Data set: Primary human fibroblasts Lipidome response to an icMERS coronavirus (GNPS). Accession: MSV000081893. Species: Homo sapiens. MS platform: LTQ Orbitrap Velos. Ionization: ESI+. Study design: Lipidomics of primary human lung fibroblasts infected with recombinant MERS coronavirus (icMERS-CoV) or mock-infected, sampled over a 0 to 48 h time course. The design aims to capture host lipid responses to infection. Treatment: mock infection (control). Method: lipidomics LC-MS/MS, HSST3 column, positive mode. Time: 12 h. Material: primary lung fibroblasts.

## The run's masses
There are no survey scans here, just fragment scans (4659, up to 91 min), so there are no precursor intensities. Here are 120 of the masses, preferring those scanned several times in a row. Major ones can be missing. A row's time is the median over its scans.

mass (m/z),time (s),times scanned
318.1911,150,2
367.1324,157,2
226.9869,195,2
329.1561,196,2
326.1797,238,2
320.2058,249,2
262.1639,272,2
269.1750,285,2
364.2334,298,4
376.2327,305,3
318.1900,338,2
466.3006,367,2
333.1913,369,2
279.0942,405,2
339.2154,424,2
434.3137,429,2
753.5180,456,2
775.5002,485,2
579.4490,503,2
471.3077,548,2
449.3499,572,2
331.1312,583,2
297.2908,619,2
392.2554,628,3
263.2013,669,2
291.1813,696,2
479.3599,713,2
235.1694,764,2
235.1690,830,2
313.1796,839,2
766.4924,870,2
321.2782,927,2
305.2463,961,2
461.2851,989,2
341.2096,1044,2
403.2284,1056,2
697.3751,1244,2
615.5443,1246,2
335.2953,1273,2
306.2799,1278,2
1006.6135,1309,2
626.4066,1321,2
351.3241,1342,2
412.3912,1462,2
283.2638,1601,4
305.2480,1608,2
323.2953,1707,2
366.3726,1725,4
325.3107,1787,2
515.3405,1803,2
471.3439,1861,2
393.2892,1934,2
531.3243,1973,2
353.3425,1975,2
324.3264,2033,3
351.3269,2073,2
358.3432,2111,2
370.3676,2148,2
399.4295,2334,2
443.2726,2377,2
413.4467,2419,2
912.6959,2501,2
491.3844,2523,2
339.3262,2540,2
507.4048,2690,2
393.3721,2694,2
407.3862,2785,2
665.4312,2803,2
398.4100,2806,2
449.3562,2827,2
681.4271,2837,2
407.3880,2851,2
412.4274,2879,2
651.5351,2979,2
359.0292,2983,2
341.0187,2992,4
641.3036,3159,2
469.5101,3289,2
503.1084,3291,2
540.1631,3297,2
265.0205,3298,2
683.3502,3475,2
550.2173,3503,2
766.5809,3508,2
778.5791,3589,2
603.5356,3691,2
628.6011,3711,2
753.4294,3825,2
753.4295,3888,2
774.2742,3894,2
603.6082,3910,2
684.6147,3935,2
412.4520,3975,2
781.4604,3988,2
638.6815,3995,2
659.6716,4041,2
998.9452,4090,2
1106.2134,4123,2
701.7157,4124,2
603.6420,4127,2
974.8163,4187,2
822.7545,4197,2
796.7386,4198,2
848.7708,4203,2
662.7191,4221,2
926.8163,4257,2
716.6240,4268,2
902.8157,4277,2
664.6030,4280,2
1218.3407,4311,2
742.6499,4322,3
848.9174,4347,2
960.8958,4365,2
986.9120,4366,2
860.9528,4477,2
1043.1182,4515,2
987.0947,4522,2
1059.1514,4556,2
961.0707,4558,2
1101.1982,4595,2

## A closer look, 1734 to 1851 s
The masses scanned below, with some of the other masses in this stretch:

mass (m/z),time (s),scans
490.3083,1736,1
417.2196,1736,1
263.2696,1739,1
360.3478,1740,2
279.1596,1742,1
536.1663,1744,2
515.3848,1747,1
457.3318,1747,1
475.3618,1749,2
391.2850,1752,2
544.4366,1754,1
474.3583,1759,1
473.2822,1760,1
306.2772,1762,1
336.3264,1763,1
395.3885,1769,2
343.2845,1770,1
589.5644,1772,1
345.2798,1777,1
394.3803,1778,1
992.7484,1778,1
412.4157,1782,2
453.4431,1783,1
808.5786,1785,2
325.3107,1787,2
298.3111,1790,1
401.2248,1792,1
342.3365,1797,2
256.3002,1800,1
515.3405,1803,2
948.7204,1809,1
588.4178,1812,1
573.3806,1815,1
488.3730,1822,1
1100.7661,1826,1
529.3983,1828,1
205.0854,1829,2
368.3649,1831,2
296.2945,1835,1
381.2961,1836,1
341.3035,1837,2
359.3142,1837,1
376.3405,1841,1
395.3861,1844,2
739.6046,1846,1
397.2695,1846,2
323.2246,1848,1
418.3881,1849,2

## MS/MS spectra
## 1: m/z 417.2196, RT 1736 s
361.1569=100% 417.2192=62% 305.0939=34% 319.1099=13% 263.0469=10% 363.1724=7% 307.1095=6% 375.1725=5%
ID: Mass differences fit C4H8 to 361.1569. Tentative formulas, best first: C24H34O4P+, score 0.27.

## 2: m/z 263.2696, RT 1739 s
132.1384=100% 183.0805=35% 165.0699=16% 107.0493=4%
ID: Ion formula probably C14H35N2O2+. Confidence 0.84.
Peaks: 132.1384 C7H18NO+

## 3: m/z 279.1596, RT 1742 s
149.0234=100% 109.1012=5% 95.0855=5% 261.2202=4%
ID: C16H23O4+; most likely C16H22O4 as [M+H]+. No structure assigned. Confidence 0.95.
Peaks: 149.0234 C8H5O3+; 109.1012 C8H13+; 95.0855 C7H11+

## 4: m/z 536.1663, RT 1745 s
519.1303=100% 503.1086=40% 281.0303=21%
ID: Likely siloxane background ion. A better scan would help confirm this. Confidence 0.93.

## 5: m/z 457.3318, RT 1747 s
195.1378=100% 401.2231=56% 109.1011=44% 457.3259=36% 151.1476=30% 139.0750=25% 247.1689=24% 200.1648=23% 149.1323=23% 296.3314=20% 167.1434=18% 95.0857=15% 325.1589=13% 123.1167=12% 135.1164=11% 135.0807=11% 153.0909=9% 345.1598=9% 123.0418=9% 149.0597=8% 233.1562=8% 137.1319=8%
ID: Ion formula probably C29H45O4+. A better scan would help confirm this. Confidence 0.70.
Peaks: 247.1689 C16H23O2+; 195.1378 C12H19O2+; 167.1434 C11H19O+; 153.0909 C9H13O2+; 151.1476 C11H19+; 149.1323 C11H17+; 149.0597 C9H9O2+; 139.0750 C8H11O2+; 137.1319 C10H17+; 135.1164 C10H15+; 135.0807 C9H11O+; 123.1167 C9H15+; 109.1011 C8H13+; 95.0857 C7H11+

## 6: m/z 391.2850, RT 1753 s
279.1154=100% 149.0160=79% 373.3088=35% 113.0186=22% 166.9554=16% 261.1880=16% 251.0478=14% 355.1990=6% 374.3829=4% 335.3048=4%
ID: Ion formula probably C24H39O4+. A better scan would help confirm this. Some main peaks are unassigned, so the spectrum may be mixed.

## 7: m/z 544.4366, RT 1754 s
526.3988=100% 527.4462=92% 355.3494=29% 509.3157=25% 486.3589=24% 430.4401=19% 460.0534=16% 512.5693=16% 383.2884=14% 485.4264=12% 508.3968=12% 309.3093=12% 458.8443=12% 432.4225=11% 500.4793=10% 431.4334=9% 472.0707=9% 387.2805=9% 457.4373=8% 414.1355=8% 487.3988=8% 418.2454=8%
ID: Ion formula probably C34H58NO4+.

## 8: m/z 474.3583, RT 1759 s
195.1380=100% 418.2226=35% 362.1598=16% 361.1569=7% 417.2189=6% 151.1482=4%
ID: C29H48NO4+; most likely C29H44O4 as [M+NH4]+. No structure assigned. Confidence 0.71.
Peaks: 195.1380 C12H19O2+; 151.1482 C11H19+

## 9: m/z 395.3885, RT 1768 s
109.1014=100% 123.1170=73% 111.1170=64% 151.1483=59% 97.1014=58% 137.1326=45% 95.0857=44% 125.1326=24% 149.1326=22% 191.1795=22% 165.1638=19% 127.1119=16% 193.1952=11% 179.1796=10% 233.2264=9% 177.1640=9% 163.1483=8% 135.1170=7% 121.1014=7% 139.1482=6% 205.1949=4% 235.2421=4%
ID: C26H51O2+; most likely C26H50O2 as [M+H]+. No structure assigned. Confidence 0.80.
Peaks: 235.2421 C17H31+; 205.1949 C15H25+; 193.1952 C14H25+; 191.1795 C14H23+; 179.1796 C13H23+; 177.1640 C13H21+; 165.1638 C12H21+; 163.1483 C12H19+; 151.1483 C11H19+; 149.1326 C11H17+; 139.1482 C10H19+; 137.1326 C10H17+; 135.1170 C10H15+; 127.1119 C8H15O+; 125.1326 C9H17+; 123.1170 C9H15+; 121.1014 C9H13+; 111.1170 C8H15+; 109.1014 C8H13+; 97.1014 C7H13+; 95.0857 C7H11+

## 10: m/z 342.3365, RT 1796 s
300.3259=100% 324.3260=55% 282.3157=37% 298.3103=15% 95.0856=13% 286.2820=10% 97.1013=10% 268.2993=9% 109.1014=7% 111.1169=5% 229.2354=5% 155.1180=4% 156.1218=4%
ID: C21H44NO2+; most likely C21H43NO2 as [M+H]+. No structure assigned. Confidence 0.94.
Peaks: 324.3260 C21H42NO+ (loss of H2O); 300.3259 C19H42NO+ (loss of C2H2O); 298.3103 C19H40NO+ (loss of C2H4O); 282.3157 C19H40N+ (loss of C2H4O2); 268.2993 C18H38N+ (loss of C3H6O2); 111.1169 C8H15+; 109.1014 C8H13+; 97.1013 C7H13+; 95.0856 C7H11+

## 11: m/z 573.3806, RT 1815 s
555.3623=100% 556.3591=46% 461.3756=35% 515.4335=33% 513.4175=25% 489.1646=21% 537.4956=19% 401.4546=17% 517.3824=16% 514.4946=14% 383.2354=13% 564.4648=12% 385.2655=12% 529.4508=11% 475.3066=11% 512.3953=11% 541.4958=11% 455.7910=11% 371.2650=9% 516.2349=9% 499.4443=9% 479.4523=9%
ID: Ion formula probably C34H53O7+.

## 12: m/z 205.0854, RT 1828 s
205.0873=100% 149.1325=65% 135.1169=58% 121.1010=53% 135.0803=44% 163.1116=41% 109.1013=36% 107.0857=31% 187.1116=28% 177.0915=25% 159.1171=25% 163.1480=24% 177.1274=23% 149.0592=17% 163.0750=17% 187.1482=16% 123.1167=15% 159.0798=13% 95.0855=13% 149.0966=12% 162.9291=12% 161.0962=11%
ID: Ion formula C12H13O3+; adduct and structure open.

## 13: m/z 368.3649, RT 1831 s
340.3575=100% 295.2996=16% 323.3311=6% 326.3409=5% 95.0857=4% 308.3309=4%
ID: Tentative formulas, best first: C22H46N3O+, score 0.29.

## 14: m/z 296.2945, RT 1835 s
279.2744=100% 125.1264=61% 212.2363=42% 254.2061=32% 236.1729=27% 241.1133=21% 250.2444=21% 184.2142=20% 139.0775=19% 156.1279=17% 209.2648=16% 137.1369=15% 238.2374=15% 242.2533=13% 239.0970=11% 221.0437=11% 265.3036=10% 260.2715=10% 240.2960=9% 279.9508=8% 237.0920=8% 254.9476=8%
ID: Ion formula probably C19H38NO+. Some main peaks are unassigned, so the spectrum may be mixed.

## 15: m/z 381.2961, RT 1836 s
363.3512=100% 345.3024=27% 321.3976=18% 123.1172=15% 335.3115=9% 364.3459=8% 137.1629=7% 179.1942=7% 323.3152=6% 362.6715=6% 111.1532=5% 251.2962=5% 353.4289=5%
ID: Ion formula probably C21H42NaO4+. A better scan would help confirm this.

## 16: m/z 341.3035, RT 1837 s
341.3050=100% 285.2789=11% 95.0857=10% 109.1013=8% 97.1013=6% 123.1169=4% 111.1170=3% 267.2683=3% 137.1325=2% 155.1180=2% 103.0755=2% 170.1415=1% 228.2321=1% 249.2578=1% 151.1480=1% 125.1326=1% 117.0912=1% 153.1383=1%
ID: Probably MG 18:0, C21H42O4, as [M+H-H2O]+. Confidence 0.83.
Peaks: 341.3050 C21H41O3+ precursor; 285.2789 C18H37O2+ (loss of C3H4O); 267.2683 C18H35O+ (loss of C3H6O2); 249.2578 C18H33+ (loss of C3H8O3); 151.1480 C11H19+; 137.1325 C10H17+; 125.1326 C9H17+; 123.1169 C9H15+; 117.0912 C6H13O2+; 111.1170 C8H15+; 109.1013 C8H13+; 103.0755 C5H11O2+; 97.1013 C7H13+; 95.0857 C7H11+

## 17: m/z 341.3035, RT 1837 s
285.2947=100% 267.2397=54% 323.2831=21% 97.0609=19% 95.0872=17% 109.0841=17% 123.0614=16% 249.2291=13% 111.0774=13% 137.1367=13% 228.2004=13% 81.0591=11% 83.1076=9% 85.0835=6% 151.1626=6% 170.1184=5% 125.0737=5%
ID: Ion formula probably C21H41O3+. A better scan would help confirm this. Some main peaks are unassigned, so the spectrum may be mixed.

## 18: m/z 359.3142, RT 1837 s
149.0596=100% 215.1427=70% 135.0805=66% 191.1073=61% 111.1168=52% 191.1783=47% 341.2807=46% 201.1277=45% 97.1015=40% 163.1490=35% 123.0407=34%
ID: Ion formula probably C21H43O4+. A better scan would help confirm this.

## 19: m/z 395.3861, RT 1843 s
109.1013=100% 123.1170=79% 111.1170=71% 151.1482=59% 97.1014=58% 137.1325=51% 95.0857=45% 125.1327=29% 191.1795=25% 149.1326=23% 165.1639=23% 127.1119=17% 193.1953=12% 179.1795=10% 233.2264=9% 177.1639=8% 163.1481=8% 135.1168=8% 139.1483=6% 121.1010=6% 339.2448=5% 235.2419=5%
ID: Ion formula probably C26H51O2+. A better scan would help confirm this. Confidence 0.81.
Peaks: 235.2419 C17H31+; 193.1953 C14H25+; 191.1795 C14H23+; 179.1795 C13H23+; 177.1639 C13H21+; 165.1639 C12H21+; 163.1481 C12H19+; 151.1482 C11H19+; 149.1326 C11H17+; 139.1483 C10H19+; 137.1325 C10H17+; 135.1168 C10H15+; 127.1119 C8H15O+; 125.1327 C9H17+; 123.1170 C9H15+; 121.1010 C9H13+; 111.1170 C8H15+; 109.1013 C8H13+; 97.1014 C7H13+; 95.0857 C7H11+

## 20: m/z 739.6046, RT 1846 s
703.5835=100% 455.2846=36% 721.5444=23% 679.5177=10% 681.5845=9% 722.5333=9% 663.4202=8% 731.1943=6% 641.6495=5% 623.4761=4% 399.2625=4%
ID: Ion formula probably C42H84NaO8+. This ion alone may not settle the call. Confidence 0.60.

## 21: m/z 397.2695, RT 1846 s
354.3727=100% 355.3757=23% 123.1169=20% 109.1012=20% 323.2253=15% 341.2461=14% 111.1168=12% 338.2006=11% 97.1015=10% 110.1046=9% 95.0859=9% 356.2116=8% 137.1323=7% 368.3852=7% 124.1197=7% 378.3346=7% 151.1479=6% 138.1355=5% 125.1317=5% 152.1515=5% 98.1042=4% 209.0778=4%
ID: Fragments with one fitting formula: 151.1479 C11H19+, 137.1323 C10H17+, 123.1169 C9H15+, 111.1168 C8H15+, 109.1012 C8H13+, 97.1015 C7H13+, 95.0859 C7H11+.

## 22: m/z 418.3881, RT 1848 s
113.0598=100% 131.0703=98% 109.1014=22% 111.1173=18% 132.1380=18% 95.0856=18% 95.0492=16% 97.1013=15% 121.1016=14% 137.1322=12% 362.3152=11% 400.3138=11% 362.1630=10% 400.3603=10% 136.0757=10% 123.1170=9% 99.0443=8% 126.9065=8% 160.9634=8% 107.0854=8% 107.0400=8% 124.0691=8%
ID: Fragments with one fitting formula: 137.1322 C10H17+, 132.1380 C7H18NO+, 123.1170 C9H15+, 121.1016 C9H13+, 111.1173 C8H15+, 109.1014 C8H13+, 107.0854 C8H11+, 97.1013 C7H13+, 95.0856 C7H11+. Tentative formulas, best first: C24H52NO4+, score 0.40.

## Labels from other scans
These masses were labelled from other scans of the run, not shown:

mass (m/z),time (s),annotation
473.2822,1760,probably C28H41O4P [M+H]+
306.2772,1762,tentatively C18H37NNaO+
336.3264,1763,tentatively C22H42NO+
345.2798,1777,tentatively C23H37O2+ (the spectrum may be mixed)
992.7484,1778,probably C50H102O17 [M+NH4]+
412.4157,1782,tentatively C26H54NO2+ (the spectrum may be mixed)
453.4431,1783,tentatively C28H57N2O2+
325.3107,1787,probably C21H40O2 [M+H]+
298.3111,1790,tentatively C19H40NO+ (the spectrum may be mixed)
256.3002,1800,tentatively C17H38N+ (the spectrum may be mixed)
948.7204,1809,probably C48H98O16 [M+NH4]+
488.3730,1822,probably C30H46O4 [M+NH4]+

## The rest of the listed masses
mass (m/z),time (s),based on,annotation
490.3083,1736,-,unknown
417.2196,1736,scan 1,unknown
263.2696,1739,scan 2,tentatively C14H35N2O2+
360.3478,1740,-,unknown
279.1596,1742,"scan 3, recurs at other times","probably C16H22O4 [M+H]+ (perhaps background, or a peak's tail)"
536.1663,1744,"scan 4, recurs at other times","probably a siloxane background ion (perhaps background, or a peak's tail)"
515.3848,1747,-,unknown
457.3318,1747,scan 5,tentatively C29H45O4+
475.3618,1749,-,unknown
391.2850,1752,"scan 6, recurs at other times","tentatively C24H39O4+ (the spectrum may be mixed) (perhaps background, or a peak's tail)"
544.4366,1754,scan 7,tentatively C34H58NO4+
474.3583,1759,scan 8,probably C29H44O4 [M+NH4]+
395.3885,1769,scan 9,probably C26H50O2 [M+H]+
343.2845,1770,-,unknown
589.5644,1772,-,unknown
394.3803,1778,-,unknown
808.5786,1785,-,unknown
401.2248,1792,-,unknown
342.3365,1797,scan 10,probably C21H43NO2 [M+H]+
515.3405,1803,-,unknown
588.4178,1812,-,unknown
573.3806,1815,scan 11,tentatively C34H53O7+
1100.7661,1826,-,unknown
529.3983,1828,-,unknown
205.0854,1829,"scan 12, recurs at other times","probably C12H13O3+ (perhaps background, or a peak's tail)"
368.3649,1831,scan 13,unknown
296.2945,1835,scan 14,tentatively C19H38NO+ (the spectrum may be mixed)
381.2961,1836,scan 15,tentatively C21H42NaO4+
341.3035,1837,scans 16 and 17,"likely MG 18:0, C21H42O4 [M+H-H2O]+"
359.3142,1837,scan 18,tentatively C21H43O4+
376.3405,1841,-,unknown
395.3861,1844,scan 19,tentatively C26H51O2+
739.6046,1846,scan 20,tentatively C42H84NaO8+
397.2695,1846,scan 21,unknown
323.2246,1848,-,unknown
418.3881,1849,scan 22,unknown